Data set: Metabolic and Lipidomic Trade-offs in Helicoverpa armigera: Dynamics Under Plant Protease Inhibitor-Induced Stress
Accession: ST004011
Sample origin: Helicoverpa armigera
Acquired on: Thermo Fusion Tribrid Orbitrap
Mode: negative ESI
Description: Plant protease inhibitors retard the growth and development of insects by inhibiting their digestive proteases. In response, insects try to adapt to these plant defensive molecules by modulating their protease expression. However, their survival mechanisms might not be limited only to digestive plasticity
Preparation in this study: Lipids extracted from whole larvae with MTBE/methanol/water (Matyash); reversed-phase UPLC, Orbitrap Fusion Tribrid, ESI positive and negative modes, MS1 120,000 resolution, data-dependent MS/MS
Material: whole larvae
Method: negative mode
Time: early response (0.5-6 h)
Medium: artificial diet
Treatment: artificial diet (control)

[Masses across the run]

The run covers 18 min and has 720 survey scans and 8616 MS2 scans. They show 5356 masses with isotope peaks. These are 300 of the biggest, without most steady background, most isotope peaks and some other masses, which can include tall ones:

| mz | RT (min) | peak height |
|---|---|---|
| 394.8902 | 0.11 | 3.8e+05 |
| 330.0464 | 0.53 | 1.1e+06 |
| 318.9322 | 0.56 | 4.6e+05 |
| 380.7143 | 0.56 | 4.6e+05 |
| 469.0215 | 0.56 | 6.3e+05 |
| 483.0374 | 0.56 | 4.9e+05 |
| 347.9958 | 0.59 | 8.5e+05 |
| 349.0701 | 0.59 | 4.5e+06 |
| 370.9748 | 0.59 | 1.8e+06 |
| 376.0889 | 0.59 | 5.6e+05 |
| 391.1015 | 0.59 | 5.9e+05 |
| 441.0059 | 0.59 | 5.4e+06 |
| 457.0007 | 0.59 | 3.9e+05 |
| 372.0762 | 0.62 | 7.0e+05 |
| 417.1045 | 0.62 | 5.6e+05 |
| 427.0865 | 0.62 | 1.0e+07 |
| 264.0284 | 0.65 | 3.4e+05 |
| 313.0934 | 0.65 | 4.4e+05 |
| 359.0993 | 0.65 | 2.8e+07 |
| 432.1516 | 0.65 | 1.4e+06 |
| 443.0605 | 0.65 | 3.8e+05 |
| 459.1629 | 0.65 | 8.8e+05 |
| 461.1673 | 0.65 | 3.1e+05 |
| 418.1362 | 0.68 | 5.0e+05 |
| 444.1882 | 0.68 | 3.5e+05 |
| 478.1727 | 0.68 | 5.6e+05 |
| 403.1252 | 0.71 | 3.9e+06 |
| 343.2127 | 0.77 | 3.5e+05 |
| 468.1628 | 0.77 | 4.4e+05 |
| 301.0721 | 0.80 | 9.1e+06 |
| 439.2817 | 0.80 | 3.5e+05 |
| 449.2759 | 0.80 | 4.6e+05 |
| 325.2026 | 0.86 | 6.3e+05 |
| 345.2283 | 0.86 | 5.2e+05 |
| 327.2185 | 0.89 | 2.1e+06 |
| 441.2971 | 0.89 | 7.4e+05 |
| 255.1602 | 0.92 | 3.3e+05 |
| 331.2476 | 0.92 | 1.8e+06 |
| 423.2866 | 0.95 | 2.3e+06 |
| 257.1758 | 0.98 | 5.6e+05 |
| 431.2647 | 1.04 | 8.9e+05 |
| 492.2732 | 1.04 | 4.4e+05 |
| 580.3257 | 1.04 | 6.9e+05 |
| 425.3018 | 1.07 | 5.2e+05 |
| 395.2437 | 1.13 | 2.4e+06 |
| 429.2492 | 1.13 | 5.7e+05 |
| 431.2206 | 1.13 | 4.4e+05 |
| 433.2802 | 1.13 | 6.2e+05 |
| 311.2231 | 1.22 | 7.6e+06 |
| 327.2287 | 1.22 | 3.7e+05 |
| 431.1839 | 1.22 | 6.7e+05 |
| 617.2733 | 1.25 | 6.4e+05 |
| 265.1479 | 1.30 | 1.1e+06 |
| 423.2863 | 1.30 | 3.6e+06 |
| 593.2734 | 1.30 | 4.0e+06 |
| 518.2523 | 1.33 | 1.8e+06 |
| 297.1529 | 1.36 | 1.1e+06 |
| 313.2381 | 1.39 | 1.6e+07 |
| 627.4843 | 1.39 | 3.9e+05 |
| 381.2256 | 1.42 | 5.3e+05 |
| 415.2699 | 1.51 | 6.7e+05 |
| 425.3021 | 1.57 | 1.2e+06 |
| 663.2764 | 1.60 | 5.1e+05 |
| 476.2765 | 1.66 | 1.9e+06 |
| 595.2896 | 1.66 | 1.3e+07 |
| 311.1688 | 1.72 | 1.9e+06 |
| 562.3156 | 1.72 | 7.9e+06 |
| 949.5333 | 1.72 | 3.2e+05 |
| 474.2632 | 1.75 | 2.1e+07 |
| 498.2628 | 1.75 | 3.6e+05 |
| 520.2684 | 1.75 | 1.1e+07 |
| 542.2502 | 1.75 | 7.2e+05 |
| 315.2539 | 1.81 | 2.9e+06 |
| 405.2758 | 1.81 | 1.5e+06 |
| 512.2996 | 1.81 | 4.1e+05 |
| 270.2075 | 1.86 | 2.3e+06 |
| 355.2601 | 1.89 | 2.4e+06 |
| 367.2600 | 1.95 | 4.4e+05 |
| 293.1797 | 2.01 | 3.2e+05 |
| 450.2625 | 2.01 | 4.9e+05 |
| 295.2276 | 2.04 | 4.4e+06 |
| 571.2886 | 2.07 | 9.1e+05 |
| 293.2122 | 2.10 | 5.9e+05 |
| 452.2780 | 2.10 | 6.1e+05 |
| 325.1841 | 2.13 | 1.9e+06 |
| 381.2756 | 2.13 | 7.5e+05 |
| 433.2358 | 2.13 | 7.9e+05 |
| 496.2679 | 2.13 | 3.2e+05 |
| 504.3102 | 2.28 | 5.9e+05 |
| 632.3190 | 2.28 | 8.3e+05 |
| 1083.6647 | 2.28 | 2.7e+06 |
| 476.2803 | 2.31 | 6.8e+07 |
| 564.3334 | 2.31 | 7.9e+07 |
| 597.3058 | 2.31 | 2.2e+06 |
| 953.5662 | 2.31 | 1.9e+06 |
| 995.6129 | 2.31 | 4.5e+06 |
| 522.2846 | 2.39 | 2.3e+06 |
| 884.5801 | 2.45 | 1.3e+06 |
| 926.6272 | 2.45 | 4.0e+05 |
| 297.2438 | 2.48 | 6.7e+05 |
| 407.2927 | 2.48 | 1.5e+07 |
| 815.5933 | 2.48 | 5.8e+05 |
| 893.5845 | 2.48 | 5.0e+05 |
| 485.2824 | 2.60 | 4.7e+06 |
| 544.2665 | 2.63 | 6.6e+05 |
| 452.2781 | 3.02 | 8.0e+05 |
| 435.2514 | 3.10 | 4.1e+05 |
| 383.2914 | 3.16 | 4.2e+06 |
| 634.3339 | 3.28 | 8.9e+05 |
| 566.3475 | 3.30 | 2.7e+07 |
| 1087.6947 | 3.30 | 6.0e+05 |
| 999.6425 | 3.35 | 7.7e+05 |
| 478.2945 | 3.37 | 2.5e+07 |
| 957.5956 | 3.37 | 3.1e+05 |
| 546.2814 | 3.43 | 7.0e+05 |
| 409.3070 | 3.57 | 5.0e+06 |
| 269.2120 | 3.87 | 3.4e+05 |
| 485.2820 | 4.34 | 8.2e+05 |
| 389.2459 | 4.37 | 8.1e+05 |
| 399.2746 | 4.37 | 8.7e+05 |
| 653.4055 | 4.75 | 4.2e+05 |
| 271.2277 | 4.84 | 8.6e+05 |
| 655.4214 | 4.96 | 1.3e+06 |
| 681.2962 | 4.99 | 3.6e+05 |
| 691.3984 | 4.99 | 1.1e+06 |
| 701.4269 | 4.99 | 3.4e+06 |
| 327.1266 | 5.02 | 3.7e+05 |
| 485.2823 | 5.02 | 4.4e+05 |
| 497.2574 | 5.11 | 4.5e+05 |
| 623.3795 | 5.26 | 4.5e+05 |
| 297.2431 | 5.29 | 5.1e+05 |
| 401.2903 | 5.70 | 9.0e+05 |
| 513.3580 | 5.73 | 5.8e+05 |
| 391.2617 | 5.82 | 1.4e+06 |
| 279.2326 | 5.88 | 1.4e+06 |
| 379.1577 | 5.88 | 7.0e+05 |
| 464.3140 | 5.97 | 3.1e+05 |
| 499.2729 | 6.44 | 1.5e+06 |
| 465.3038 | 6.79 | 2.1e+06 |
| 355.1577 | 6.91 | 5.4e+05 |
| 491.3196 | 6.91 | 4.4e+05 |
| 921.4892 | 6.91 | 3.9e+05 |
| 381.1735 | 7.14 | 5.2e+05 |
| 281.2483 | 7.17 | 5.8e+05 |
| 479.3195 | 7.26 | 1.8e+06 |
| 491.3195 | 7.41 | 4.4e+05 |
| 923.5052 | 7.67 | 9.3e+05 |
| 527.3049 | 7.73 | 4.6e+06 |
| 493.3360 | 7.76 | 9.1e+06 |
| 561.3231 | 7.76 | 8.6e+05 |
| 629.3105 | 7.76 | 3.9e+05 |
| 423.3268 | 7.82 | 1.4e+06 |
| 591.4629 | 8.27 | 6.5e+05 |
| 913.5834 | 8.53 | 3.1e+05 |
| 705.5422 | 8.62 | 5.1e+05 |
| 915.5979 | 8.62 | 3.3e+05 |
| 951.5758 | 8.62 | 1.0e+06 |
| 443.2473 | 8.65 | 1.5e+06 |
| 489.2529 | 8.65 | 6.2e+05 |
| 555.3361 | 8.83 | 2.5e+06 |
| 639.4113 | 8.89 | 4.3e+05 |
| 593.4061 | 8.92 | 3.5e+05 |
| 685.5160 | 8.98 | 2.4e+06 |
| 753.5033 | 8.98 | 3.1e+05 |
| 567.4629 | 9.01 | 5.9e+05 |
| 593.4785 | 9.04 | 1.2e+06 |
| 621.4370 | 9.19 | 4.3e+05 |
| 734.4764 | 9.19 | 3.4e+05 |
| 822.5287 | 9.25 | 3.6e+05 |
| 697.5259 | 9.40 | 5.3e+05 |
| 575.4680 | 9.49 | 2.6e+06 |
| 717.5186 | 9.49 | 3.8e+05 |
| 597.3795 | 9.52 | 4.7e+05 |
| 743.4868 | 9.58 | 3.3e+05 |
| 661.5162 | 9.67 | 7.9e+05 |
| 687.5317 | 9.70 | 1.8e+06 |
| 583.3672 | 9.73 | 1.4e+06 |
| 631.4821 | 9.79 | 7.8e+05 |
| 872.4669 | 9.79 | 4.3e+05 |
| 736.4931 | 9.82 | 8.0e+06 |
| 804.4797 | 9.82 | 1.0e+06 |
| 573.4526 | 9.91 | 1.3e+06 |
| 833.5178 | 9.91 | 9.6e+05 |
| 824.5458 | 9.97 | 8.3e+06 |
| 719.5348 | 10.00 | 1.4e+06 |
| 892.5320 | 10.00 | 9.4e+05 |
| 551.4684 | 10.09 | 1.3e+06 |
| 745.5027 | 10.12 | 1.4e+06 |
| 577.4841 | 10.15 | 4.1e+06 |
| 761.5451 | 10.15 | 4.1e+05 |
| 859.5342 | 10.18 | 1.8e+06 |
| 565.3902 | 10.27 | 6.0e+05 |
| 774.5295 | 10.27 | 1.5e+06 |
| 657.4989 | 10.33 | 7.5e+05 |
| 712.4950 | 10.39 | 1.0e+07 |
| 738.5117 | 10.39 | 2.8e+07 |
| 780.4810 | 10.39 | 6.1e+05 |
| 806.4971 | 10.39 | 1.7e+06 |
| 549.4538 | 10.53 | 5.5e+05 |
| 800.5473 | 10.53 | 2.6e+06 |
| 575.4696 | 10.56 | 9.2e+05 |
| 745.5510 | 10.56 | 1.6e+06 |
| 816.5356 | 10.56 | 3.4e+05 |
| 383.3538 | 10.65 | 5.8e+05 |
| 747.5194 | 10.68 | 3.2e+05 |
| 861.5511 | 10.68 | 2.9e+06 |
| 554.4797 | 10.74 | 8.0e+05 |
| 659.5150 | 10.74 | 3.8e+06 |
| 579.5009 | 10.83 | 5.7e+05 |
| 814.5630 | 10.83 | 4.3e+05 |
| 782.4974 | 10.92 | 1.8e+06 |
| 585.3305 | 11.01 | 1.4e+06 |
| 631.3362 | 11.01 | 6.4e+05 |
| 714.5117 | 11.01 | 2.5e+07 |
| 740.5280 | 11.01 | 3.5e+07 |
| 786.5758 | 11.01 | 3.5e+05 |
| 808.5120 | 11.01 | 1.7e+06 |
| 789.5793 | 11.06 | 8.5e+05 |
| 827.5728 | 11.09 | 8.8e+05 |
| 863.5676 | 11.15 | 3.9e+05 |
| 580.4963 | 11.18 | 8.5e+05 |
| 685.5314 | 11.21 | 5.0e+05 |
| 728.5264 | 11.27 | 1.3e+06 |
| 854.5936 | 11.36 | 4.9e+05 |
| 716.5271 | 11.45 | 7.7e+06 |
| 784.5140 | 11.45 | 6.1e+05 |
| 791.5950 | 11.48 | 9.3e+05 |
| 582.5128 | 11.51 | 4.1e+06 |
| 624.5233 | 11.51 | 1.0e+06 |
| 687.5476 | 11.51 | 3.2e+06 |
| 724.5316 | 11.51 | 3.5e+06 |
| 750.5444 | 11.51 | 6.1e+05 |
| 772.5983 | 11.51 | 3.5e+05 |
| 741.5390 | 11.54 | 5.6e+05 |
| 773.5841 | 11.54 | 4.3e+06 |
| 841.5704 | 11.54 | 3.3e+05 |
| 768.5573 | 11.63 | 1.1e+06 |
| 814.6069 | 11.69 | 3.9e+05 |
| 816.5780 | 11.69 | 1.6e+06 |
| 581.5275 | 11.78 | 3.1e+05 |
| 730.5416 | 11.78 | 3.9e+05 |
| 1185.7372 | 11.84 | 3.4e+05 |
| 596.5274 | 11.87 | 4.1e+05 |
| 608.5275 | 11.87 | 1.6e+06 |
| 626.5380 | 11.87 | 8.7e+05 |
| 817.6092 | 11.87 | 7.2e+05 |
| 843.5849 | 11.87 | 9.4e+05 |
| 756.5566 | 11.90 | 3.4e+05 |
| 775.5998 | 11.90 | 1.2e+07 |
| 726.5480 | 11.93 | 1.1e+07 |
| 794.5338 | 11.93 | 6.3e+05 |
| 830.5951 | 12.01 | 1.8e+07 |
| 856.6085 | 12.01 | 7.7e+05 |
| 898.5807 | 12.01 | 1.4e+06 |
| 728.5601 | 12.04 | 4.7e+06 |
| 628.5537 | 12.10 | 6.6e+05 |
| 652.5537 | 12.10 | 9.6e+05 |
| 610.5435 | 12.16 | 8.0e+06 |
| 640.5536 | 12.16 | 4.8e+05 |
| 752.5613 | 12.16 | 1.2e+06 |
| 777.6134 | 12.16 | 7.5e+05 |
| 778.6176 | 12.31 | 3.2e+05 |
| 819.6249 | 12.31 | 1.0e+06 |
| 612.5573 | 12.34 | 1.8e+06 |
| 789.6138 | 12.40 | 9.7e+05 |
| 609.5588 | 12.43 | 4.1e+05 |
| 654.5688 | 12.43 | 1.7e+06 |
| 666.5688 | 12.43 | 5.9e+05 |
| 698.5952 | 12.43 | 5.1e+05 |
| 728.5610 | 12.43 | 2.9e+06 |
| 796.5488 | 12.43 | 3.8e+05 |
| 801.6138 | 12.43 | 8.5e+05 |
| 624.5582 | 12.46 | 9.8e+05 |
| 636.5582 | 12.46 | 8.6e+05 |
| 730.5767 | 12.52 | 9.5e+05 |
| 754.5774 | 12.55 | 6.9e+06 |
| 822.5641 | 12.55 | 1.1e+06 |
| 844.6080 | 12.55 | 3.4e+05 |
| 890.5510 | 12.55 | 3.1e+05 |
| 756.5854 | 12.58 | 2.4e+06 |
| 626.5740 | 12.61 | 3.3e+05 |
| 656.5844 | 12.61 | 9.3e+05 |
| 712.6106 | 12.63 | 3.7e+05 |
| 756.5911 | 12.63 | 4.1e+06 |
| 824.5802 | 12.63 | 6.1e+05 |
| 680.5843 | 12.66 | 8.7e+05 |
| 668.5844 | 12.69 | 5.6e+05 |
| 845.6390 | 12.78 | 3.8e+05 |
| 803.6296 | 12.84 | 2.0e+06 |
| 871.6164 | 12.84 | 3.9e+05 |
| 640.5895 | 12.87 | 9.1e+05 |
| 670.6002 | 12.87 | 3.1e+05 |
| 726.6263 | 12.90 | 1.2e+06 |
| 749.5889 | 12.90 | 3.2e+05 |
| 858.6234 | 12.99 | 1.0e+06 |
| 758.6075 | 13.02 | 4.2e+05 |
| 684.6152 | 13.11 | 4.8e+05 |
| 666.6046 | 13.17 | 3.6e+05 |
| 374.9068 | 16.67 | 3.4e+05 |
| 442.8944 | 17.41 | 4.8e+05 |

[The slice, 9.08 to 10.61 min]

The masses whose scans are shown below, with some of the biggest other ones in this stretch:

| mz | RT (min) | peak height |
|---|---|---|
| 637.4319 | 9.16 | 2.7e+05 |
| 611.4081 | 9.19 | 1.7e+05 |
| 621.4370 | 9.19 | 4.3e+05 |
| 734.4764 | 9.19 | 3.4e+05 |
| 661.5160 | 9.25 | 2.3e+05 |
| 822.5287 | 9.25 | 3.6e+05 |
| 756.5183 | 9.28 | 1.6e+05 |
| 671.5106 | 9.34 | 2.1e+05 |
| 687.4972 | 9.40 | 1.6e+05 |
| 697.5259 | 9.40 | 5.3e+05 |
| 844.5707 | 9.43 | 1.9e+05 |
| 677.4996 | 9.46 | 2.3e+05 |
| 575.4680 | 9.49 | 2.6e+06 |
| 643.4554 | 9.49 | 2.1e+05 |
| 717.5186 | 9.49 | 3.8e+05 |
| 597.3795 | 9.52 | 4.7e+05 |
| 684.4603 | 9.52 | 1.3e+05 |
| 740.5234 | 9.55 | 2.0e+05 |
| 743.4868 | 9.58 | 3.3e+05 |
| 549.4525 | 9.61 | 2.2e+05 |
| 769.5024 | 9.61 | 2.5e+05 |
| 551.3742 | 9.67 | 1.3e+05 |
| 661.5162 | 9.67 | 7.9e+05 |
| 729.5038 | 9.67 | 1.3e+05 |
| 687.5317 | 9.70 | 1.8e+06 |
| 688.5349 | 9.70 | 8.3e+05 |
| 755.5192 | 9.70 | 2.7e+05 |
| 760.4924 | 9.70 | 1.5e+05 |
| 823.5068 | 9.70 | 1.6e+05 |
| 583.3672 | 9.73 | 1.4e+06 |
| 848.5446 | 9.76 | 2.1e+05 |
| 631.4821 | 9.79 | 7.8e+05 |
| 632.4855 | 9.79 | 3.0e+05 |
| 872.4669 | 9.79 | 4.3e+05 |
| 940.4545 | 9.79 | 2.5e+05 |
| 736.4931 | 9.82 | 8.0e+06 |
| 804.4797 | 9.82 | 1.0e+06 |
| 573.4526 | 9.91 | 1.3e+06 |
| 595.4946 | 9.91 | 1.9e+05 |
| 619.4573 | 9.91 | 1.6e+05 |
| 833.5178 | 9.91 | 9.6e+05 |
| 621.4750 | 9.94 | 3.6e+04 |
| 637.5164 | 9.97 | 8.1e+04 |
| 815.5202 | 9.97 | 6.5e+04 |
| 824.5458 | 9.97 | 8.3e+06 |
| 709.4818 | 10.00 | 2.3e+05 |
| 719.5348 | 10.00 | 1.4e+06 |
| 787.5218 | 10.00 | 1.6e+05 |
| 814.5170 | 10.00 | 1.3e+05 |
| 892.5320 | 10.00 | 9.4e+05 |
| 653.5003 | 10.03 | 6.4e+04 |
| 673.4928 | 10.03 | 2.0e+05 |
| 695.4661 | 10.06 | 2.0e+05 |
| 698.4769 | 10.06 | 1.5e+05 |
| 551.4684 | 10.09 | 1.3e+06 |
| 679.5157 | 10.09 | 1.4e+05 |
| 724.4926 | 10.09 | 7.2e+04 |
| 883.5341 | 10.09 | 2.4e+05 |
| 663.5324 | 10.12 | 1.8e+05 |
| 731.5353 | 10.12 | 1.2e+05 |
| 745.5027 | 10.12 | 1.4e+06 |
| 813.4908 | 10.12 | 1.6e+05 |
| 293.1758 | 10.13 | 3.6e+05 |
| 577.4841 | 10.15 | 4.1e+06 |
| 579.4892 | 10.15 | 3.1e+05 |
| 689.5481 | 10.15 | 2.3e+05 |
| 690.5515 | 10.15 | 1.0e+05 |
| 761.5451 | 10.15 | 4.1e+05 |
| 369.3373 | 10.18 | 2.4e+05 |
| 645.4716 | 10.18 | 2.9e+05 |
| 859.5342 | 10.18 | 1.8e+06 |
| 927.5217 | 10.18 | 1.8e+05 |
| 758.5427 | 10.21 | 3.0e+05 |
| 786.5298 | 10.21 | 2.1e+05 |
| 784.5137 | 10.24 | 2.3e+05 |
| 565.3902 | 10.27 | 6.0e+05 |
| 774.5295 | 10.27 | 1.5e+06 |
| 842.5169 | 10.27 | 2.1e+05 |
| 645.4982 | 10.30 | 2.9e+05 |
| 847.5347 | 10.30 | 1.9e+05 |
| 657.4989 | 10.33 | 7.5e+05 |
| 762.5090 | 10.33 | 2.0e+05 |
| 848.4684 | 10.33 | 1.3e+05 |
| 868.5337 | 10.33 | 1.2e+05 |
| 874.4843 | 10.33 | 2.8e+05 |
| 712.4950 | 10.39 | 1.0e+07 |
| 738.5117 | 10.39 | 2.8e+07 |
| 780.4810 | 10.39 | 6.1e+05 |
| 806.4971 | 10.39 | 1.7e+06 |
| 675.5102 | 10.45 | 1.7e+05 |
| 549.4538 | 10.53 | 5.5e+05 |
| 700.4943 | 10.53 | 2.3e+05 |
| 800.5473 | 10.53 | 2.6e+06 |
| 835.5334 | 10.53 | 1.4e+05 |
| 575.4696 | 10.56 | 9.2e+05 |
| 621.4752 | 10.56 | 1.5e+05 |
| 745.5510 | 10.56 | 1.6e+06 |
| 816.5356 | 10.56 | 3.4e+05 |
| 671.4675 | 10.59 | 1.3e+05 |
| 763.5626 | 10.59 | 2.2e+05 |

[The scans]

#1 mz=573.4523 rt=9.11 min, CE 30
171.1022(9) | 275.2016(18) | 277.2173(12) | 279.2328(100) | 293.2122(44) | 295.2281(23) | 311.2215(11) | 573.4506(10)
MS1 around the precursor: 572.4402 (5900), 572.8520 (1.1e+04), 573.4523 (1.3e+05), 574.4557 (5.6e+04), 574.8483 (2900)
The ion is C36H61O5-. Estimated probability 1.00. Class: Fatty Acyls.

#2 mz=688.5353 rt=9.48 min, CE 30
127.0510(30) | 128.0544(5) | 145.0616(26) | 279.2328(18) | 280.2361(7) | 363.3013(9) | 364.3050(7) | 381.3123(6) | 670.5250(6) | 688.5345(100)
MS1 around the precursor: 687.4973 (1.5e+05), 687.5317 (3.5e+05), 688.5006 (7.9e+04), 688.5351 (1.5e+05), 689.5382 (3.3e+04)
Mass differences fit H2O to 670.5250. Likely formula C41H72N2O6 ([M-H]-, ion C41H71N2O6-). Estimated probability 0.89. Class: Carboxylic acids and derivatives. What was isolated is the M+1 isotope of that ion.

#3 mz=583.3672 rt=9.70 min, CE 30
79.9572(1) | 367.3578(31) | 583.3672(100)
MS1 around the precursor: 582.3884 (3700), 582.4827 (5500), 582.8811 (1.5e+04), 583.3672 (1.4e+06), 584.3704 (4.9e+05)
Likely formula C32H56O7S ([M-H]-, ion C32H55O7S-). Estimated probability 0.92.
Chance of each structure for C32H56O7S [M-H]-: CCCCCCCCCCCCCCCCCCCCCCCC(=O)OCCc1ccc(O)c(OS(=O)(=O)O)c1 (in silico): 0.11; CCCCCCCCCCCCCCCCCCCCCCCC(=O)OCCc1ccc(OS(=O)(=O)O)c(O)c1 (in silico): 0.03; other: 0.86

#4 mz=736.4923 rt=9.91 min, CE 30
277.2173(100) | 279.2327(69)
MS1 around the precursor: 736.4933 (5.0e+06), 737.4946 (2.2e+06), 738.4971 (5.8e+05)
Lipid: PE 18:2_18:3 (C41H72NO8P, [M-H]-).

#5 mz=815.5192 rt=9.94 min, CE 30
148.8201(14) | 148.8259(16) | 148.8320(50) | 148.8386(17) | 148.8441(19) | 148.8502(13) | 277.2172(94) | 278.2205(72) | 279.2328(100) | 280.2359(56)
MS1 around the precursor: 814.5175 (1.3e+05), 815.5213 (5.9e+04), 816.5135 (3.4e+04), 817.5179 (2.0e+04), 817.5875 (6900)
Tentative composition C44H78ClNO8P-. What was isolated is the M+1 isotope of that ion.

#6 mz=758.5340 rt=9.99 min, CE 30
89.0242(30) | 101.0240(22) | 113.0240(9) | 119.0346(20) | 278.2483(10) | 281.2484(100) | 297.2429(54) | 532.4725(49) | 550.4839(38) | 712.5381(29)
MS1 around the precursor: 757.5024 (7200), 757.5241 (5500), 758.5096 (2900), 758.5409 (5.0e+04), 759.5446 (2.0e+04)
Peaks explained: 550.4839 C34H64NO4-, 532.4725 C34H62NO3-, 297.2429 C18H33O3-, 281.2484 C18H33O2-. Tentative composition C41H77NO9P-. Estimated probability 0.61.

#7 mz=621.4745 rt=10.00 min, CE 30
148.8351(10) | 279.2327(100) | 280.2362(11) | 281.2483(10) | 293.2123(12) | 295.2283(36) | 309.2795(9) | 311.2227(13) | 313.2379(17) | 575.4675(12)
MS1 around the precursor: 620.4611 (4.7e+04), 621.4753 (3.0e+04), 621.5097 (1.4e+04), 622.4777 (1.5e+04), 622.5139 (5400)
Mass differences fit CH2O2 to 575.4675. Tentative composition C37H65O7-. Estimated probability 0.87.

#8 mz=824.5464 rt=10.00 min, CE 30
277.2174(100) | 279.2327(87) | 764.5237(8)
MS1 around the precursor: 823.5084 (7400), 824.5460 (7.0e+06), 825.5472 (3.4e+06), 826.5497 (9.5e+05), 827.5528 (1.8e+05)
Assigned ions: 764.5237 C43H75NO8P-, 279.2327 C18H31O2-, 277.2174 C18H29O2-. [M+HCOO]- of PC 18:2_18:3, C44H78NO8P (rule-based lipid annotation). Chain lengths come from the fragments; sn-positions and double-bond positions are open.

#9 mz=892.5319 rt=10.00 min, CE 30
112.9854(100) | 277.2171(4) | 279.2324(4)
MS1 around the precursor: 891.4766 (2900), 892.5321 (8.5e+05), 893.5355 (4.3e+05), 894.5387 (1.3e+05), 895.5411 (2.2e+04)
Appears at about the same time as scan 8, and together they fit one molecule, C44H78NO8P, as [M+HCOO]- there and [M+HCOO+HCOONa]- here. The ion is then C46H80NNaO12P-.

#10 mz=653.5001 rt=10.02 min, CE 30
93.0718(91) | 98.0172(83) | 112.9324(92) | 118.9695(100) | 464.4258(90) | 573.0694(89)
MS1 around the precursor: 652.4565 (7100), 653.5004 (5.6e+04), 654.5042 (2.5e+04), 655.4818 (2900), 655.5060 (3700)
Tentative composition C38H69O8-. Another ion of the same compound would help confirm this. Much of the strong signal is not assigned to this ion.

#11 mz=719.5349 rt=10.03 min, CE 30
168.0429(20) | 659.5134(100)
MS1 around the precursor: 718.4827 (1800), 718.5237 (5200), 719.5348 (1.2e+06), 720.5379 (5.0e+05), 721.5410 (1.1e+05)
Mass differences fit C2H4O2 to 659.5134. Probably SM 32:1;O2, C37H75N2O6P, as [M+HCOO]-. Estimated probability 0.87.

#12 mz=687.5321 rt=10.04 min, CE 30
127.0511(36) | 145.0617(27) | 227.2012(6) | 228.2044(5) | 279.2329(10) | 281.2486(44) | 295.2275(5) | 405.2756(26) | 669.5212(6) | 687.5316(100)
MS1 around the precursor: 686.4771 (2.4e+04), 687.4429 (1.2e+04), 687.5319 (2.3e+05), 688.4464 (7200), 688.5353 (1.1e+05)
Mass differences fit H2O to 669.5212. Fragments: 669.5212 C41H69N2O5-, 405.2756 C23H37N2O4-, 281.2486 C18H33O2-, 279.2329 C18H31O2-, 145.0617 C5H9N2O3-, 127.0511 C5H7N2O2-. Tentative composition C41H71N2O6-. Estimated probability 0.81.

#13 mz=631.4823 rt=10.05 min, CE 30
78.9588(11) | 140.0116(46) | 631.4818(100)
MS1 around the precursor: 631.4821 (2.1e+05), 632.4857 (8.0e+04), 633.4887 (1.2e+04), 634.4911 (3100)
Fragments: 140.0116 C2H7NO4P-, 78.9588 O3P-. Likely formula C34H69N2O6P ([M-H]-, ion C34H68N2O6P-). Estimated probability 0.99. Class: Organic phosphoric acids and derivatives.

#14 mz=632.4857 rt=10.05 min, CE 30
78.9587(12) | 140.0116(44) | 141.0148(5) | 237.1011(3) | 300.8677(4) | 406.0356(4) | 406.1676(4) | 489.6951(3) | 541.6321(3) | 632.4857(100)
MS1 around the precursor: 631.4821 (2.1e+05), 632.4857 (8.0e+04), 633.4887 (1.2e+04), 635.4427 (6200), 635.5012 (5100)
Probably PE-Cer 32:1;O2, C34H69N2O6P, as [M-H]-. What was isolated is the M+1 isotope of that ion. Estimated probability 0.76.

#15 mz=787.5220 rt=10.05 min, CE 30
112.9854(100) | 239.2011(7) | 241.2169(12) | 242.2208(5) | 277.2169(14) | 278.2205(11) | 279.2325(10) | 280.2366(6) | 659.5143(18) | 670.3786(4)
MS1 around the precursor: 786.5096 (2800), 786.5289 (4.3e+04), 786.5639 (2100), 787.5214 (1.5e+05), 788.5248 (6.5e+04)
Appears at about the same time as scan 11, and together they fit one molecule, C37H75N2O6P, as [M+HCOO]- there and [M+HCOO+HCOONa]- here. So this ion is probably C39H77N2NaO10P-.

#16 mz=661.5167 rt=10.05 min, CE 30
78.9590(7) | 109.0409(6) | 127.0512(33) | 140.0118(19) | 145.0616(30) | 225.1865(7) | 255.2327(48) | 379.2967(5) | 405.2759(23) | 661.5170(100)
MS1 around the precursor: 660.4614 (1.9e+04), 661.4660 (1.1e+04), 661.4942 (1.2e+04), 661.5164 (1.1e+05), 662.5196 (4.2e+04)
Tentative composition C39H69N2O6-. Estimated probability 0.74.

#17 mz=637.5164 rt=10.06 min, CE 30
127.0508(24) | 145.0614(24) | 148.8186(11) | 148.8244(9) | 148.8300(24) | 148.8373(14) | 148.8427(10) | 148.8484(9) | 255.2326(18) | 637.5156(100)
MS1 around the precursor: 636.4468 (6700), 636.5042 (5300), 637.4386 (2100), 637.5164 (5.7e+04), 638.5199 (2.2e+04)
The ion is C37H69N2O6-. A better scan would help confirm this.

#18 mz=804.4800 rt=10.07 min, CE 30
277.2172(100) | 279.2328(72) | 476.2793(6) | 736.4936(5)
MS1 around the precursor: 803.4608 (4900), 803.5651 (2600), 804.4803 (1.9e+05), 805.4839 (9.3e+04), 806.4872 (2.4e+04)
Appears at about the same time as scan 4, and the two masses fit one molecule, C41H72NO8P, as [M-H]- there and [M-H+HCOONa]- here. Probably PE 36:5, C41H72NO8P, as [M-H+HCOONa]-. Another ion of the same compound would help confirm this. Estimated probability 0.78.

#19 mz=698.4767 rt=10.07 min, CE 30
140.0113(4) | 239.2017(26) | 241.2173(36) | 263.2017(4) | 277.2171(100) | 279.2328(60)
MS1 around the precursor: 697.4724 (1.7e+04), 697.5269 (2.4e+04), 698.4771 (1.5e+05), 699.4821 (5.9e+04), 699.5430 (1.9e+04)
Lipid: PE 33:3 (C38H70NO8P, [M-H]-). Only the total of carbons and double bonds is known.

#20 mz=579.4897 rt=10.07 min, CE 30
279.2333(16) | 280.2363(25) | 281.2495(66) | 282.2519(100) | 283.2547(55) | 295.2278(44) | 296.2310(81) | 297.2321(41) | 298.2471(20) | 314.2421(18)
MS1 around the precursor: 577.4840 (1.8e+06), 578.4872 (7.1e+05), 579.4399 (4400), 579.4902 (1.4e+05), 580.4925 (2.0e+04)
Tentative composition C36H65O5-. What was isolated is the M+2 isotope of that ion.

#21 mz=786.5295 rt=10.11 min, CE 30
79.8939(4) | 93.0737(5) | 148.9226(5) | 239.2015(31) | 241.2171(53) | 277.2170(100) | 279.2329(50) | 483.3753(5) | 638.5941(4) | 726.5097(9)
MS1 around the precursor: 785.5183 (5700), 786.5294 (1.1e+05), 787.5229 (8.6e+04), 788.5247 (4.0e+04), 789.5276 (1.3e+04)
Peaks explained: 279.2329 C18H31O2-, 277.2170 C18H29O2-, 241.2171 C15H29O2-. Fragments are those of a phosphatidylcholine. Mass fits PC 33:3, C41H76NO8P, as [M+HCOO]-.

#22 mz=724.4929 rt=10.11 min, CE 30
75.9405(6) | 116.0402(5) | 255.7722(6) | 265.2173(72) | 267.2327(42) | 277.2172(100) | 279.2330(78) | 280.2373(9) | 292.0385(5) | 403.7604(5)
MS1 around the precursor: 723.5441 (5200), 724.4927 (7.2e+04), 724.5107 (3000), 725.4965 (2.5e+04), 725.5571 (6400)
Assigned ions: 279.2330 C18H31O2-, 277.2172 C18H29O2-, 267.2327 C17H31O2-, 265.2173 C17H29O2-. Likely formula C40H72NO8P ([M-H]-, ion C40H71NO8P-). Estimated probability 0.96. Class: Glycerophospholipids.

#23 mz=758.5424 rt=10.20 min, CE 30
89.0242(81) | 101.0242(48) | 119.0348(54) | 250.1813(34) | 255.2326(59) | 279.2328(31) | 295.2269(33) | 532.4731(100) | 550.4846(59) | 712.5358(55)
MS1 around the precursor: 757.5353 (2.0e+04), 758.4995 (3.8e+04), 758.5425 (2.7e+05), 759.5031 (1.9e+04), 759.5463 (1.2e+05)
The ion is C41H76NO11-. Estimated probability 0.98.

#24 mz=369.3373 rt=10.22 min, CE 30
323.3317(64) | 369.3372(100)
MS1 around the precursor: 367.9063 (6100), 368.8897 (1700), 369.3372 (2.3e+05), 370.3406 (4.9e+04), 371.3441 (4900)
The ion is C23H45O3-. Estimated probability 0.99.

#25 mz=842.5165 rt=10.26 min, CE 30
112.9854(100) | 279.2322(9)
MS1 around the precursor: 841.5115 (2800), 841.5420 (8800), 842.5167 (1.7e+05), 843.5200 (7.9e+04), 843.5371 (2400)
The ion is C42H78NNaO12P-. Another ion of the same compound would help confirm this. Estimated probability 0.91.

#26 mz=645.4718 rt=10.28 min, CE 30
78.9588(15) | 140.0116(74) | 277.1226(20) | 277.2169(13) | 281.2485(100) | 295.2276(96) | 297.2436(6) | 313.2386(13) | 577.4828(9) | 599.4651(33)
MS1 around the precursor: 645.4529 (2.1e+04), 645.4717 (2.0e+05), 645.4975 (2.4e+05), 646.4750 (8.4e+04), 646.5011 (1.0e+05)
The ion is C37H66NaO7-. Estimated probability 0.98. Class: Fatty Acyls. Another ion of the same compound would help confirm this.

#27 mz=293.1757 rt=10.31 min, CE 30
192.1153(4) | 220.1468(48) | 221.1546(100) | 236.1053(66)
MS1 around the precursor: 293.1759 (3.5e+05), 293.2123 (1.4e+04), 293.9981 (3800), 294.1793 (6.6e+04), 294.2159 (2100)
Likely formula C17H26O4 ([M-H]-, ion C17H25O4-). Estimated probability 0.98.
Chance of each structure for C17H26O4 [M-H]-: CC(C)(C)C1=CC(O)(CCC(=O)O)C=C(C(C)(C)C)C1=O: 0.36; CCOC(=O)C1=CC(O)(C(C)(C)C)C(=O)C(C(C)(C)C)=C1: 0.04; (3,5-ditert-butyl-4-hydroxyphenyl) 3-hydroxypropanoate, CC(C)(C)c1cc(OC(=O)CCO)cc(C(C)(C)C)c1O: 0.04; other: 0.56

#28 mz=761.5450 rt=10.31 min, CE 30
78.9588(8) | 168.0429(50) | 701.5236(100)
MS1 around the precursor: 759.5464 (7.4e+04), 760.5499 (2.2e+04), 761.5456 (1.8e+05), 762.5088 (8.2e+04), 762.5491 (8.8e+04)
Likely formula C39H77N2O7P ([M+HCOO]-, ion C40H78N2O9P-). Estimated probability 0.97. Class: Sphingolipids.

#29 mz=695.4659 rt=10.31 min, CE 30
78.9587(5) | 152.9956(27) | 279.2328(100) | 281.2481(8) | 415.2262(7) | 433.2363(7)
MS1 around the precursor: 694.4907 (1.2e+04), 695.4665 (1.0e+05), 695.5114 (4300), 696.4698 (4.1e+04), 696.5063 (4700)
Fragments are those of a phosphatidic acid. Mass fits PA 18:2_18:2, C39H69O8P, as [M-H]-. Chain lengths come from the fragments; sn-positions and double-bond positions are open.

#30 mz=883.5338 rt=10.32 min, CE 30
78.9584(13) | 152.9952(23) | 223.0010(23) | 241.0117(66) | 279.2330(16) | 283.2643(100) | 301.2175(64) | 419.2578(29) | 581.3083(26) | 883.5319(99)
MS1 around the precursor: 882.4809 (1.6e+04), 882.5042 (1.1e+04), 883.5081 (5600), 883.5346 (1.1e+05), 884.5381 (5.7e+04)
[M-H]- of PI 18:0_20:5, C47H81O13P (rule-based lipid annotation).

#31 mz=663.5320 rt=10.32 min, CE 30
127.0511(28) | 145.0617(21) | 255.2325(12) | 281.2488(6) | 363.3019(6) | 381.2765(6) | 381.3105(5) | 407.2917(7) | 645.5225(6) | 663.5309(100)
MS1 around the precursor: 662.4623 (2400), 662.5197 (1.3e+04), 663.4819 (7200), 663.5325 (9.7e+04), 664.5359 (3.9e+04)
Likely formula C39H72N2O6 ([M-H]-, ion C39H71N2O6-). Estimated probability 0.93.
Chance of each structure for C39H72N2O6 [M-H]-: CCCCCCCCCCCCCCCC(=O)N(C(=O)CCCCCCCC=CCC(O)CCCCCC)C(CCC(N)=O)C(=O)O (in silico): 0.06; CCCCCCCCCCCCCCCC(=O)OCCCCCCCCC=CCCCCCCCC(=O)NC(CCC(N)=O)C(=O)O (in silico): 0.06; CCCCCCCCC=CC(CCCCCCC(=O)NC(CCC(N)=O)C(=O)O)OC(=O)CCCCCCCCCCCCCCC (in silico): 0.03; other: 0.85

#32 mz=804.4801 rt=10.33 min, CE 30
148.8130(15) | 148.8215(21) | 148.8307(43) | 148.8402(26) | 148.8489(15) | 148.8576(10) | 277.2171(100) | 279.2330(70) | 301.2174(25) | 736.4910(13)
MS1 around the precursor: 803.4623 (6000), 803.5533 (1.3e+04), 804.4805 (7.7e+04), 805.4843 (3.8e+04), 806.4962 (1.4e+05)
This mass peaks at the same time as that of scan 4, and the two masses fit one molecule, C41H72NO8P, as [M-H]- there and [M-H+HCOONa]- here. Lipid PE 36:5 (C41H72NO8P, [M-H+HCOONa]-); chains and positions are not fixed. Another ion of the same compound would help confirm this. Estimated probability 0.91.

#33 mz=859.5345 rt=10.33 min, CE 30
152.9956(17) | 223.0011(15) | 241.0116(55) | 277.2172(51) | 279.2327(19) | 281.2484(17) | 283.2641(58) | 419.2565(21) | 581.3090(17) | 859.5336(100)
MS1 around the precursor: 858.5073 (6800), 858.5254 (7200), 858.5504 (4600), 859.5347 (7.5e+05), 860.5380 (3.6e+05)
phosphatidylinositol; PI 36:3; C45H81O13P; [M-H]-. Only the total of carbons and double bonds is known.

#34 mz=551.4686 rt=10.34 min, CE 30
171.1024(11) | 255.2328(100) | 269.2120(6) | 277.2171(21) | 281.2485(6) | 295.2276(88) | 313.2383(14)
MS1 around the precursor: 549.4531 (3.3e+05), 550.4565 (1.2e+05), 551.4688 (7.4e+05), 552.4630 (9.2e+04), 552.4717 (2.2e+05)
The ion is C34H63O5-. Estimated probability 1.00. Class: Fatty Acyls.

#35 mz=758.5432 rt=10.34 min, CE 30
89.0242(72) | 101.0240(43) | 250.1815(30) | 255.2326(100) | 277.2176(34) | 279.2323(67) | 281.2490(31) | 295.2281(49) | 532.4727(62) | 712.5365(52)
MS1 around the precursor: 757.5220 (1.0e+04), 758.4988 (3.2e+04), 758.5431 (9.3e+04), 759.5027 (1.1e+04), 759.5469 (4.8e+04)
The ion is C41H76NO11-. Estimated probability 0.92.

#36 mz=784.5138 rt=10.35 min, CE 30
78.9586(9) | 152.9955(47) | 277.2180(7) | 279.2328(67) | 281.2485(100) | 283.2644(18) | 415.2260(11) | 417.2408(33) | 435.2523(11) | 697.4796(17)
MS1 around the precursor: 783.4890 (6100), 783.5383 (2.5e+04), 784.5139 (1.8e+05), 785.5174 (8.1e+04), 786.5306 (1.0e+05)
Assigned product ions: 697.4796 C39H70O8P-, 435.2523 C21H40O7P-, 283.2644 C18H35O2-, 281.2485 C18H33O2-, 279.2328 C18H31O2-, 152.9955 C3H6O5P-. Fragments are those of a phosphatidylserine. Mass fits PS 18:1_18:2, C42H76NO10P, as [M-H]-.

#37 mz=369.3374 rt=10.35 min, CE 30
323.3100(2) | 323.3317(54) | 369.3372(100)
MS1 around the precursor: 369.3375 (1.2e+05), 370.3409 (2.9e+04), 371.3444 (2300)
The ion is C23H45O3-. Estimated probability 1.00.

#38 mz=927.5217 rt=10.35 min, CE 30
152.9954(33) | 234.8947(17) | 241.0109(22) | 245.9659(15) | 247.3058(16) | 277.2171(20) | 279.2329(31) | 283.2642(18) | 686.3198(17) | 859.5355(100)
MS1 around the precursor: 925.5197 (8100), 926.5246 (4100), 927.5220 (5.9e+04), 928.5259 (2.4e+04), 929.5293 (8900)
Appears at about the same time as scan 33, and together they fit one molecule, C45H81O13P, as [M-H]- there and [M-H+HCOONa]- here. Lipid PI 36:3 (C45H81O13P, [M-H+HCOONa]-); chains and positions are not fixed. Another ion of the same compound would help confirm this. Estimated probability 0.92.

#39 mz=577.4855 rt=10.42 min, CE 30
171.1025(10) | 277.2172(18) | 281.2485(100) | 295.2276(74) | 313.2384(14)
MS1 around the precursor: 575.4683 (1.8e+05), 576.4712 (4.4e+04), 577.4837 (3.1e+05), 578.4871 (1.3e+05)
The ion is C36H65O5-. Estimated probability 1.00. Class: Fatty Acyls.

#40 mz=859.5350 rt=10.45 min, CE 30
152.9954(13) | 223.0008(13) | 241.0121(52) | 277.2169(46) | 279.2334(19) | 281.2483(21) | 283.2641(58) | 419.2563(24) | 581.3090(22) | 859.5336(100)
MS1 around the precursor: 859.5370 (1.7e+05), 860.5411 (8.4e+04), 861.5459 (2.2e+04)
[M-H]- of PI 36:3, C45H81O13P (rule-based lipid annotation). Sum composition; the individual chains are not resolved.

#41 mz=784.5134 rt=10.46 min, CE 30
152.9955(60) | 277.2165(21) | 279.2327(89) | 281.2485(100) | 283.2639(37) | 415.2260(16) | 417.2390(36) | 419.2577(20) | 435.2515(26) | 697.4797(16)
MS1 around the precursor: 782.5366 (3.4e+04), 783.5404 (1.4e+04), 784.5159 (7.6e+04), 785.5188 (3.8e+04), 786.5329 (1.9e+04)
Assigned ions: 281.2485 C18H33O2-, 279.2327 C18H31O2-, 152.9955 C3H6O5P-. PS 18:1_18:2, C42H76NO10P, [M-H]-; phosphatidylserine by its class-specific fragments. Double-bond positions are not determined.

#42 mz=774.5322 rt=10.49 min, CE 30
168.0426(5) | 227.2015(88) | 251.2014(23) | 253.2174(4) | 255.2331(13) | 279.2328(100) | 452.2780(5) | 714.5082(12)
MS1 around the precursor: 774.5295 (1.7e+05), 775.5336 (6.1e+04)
Lipid: PC 14:0_18:2 (C40H76NO8P, [M+HCOO]-).

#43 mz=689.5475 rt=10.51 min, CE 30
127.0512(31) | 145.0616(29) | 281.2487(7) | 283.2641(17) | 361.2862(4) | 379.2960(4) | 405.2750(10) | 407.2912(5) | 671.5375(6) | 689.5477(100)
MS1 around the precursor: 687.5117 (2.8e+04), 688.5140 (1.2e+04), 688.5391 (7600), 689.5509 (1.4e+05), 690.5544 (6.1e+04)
Mass differences fit H2O to 671.5375. Tentative composition C41H73N2O6-. Estimated probability 0.58.

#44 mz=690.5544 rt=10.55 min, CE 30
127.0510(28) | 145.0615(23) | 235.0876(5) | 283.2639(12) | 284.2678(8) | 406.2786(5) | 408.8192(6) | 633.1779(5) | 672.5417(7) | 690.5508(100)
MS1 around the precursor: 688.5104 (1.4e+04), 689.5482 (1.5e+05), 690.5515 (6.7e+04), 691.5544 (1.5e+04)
Mass differences fit H2O to 672.5417. Likely formula C41H74N2O6 ([M-H]-, ion C41H73N2O6-). What was isolated is the M+1 isotope of that ion. Estimated probability 0.73.

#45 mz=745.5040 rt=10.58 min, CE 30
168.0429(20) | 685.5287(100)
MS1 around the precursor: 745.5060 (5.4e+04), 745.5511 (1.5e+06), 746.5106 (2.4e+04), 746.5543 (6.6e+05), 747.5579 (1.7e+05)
Tentative composition C40H74O10P-. Another ion of the same compound would help confirm this. The spectrum may be mixed.

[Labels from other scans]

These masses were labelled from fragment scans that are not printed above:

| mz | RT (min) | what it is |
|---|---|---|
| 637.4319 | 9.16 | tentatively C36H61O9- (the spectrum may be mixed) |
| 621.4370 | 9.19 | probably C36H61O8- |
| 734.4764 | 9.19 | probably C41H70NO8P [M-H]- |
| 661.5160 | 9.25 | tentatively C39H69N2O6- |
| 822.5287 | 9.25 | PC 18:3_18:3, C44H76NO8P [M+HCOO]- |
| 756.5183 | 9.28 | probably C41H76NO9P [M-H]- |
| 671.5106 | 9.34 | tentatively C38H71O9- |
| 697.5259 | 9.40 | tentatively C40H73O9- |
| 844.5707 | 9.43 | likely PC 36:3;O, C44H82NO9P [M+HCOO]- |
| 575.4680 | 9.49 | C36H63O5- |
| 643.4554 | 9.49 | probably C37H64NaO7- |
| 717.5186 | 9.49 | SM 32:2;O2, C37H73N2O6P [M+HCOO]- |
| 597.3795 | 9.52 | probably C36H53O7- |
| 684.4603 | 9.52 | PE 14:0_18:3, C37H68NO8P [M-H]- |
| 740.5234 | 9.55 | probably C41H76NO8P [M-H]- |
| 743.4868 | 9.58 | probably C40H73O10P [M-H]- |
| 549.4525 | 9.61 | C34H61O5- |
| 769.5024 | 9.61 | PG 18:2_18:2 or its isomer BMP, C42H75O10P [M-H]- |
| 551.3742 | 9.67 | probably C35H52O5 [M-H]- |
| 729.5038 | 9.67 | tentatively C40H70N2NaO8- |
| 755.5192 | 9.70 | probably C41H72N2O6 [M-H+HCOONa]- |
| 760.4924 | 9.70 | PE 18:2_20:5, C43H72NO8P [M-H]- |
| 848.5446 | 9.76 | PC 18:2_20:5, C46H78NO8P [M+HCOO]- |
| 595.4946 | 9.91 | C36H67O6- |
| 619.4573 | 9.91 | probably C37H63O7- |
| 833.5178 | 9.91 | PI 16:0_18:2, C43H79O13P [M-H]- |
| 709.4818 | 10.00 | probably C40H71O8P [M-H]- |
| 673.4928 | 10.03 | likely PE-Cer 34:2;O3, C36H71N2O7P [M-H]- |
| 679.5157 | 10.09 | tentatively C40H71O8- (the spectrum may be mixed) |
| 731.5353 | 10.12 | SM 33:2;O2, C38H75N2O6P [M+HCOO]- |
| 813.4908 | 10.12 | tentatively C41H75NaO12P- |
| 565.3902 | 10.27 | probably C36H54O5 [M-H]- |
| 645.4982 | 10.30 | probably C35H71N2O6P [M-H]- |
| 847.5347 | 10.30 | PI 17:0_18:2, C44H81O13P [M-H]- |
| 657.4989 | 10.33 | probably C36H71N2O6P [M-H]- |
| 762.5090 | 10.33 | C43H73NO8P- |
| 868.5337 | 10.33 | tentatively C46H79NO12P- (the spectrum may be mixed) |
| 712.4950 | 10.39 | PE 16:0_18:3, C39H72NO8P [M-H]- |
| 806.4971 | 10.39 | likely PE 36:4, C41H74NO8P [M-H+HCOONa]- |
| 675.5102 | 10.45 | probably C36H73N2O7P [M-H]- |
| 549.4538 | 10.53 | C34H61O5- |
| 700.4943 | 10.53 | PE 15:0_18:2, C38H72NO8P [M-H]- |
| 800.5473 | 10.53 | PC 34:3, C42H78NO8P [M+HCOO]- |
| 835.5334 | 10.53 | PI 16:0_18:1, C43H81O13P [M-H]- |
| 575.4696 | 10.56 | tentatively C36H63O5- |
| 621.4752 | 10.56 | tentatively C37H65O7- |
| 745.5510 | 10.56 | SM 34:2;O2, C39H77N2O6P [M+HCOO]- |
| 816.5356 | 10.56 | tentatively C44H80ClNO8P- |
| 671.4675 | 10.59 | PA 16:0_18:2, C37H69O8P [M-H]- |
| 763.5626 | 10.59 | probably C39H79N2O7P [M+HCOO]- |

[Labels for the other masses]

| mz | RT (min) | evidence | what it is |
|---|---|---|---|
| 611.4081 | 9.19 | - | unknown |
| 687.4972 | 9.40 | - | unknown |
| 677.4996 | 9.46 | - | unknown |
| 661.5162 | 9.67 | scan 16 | tentatively C39H69N2O6- |
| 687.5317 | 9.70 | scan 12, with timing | probably [M-H]- of the molecule that gives 755.5192 (C41H72N2O6) |
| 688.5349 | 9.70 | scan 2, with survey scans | probably an isotope peak of 687.5317 |
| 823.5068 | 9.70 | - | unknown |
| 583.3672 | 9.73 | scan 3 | probably C32H56O7S [M-H]- |
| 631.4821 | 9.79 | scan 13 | probably C34H69N2O6P [M-H]- |
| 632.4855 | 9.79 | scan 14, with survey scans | probably an isotope peak of 631.4821 |
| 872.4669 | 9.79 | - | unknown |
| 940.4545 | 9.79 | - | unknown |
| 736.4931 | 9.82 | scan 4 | PE 18:2_18:3, C41H72NO8P [M-H]- |
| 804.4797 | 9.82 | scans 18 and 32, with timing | probably [M-H+HCOONa]- of the molecule that gives 736.4931 (PE 18:2_18:3) |
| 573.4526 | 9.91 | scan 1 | C36H61O5- |
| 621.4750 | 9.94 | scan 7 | tentatively C37H65O7- |
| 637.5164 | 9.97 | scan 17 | probably C37H69N2O6- |
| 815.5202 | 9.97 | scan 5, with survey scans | probably an isotope peak of 814.5170 |
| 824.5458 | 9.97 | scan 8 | PC 18:2_18:3, C44H78NO8P [M+HCOO]- |
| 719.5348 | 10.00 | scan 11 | likely SM 32:1;O2, C37H75N2O6P [M+HCOO]- |
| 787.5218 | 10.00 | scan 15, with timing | probably [M+HCOO+HCOONa]- of the molecule that gives 719.5348 (likely SM 32:1;O2) |
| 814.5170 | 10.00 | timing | probably [M+Cl]- of the molecule that gives 824.5458 (PC 18:2_18:3) |
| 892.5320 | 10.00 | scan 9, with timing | probably [M+HCOO+HCOONa]- of the molecule that gives 824.5458 (PC 18:2_18:3) |
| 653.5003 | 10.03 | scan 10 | tentatively C38H69O8- (the spectrum may be mixed) |
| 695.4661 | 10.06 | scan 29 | PA 18:2_18:2, C39H69O8P [M-H]- |
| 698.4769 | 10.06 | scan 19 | PE 33:3, C38H70NO8P [M-H]- |
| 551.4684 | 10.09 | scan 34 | C34H63O5- |
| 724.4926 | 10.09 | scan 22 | probably C40H72NO8P [M-H]- |
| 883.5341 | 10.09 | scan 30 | PI 18:0_20:5, C47H81O13P [M-H]- |
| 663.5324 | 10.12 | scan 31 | probably C39H72N2O6 [M-H]- |
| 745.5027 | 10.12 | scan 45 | tentatively C40H74O10P- (the spectrum may be mixed) |
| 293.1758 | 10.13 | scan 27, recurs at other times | probably C17H26O4 [M-H]- (perhaps background, or a peak's tail) |
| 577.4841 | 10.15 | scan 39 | C36H65O5- |
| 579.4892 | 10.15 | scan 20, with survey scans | probably an isotope peak of 577.4841 |
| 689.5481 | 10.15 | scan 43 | tentatively C41H73N2O6- |
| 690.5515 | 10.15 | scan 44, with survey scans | probably an isotope peak of 689.5481 |
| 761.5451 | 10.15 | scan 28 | probably C39H77N2O7P [M+HCOO]- |
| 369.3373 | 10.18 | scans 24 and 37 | C23H45O3- |
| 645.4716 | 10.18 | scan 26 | probably C37H66NaO7- |
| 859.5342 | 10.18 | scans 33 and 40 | PI 36:3, C45H81O13P [M-H]- |
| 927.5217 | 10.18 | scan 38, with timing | probably [M-H+HCOONa]- of the molecule that gives 859.5342 (PI 36:3) |
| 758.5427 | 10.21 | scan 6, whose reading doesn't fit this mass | unknown |
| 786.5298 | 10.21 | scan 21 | PC 33:3, C41H76NO8P [M+HCOO]- |
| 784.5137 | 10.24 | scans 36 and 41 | PS 18:1_18:2, C42H76NO10P [M-H]- |
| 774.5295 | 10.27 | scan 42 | PC 14:0_18:2, C40H76NO8P [M+HCOO]- |
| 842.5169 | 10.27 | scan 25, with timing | probably [M+HCOO+HCOONa]- of the molecule that gives 774.5295 (PC 14:0_18:2) |
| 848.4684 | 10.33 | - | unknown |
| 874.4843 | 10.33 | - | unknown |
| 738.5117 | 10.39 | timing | probably [M-H]- of the molecule that gives 806.4971 (likely PE 36:4) |
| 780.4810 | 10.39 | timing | probably [M-H+HCOONa]- of the molecule that gives 712.4950 (PE 16:0_18:3) |

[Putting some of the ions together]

- At 9.70 min, 2 masses probably come from one molecule, C41H72N2O6: 755.5192 [M-H+HCOONa]- and 687.5317 [M-H]-.
- At 9.82 min, 2 masses probably come from one molecule, PE 18:2_18:3 (C41H72NO8P): 736.4931 [M-H]- and 804.4797 [M-H+HCOONa]-.
- At 9.97 min, 3 masses probably come from one molecule, PC 18:2_18:3 (C44H78NO8P): 824.5458 [M+HCOO]-, 814.5170 [M+Cl]- and 892.5320 [M+HCOO+HCOONa]-.
- At 10.00 min, 2 masses probably come from one molecule, likely SM 32:1;O2 (C37H75N2O6P): 719.5348 [M+HCOO]- and 787.5218 [M+HCOO+HCOONa]-.
- At 10.18 min, 2 masses probably come from one molecule, PI 36:3 (C45H81O13P): 859.5342 [M-H]- and 927.5217 [M-H+HCOONa]-.
- At 10.27 min, 2 masses probably come from one molecule, PC 14:0_18:2 (C40H76NO8P): 774.5295 [M+HCOO]- and 842.5169 [M+HCOO+HCOONa]-.
- At 10.39 min, 2 masses probably come from one molecule, PE 16:0_18:3 (C39H72NO8P): 712.4950 [M-H]- and 780.4810 [M-H+HCOONa]-.
- At 10.39 min, 2 masses probably come from one molecule, likely PE 36:4 (C41H74NO8P): 806.4971 [M-H+HCOONa]- and 738.5117 [M-H]-.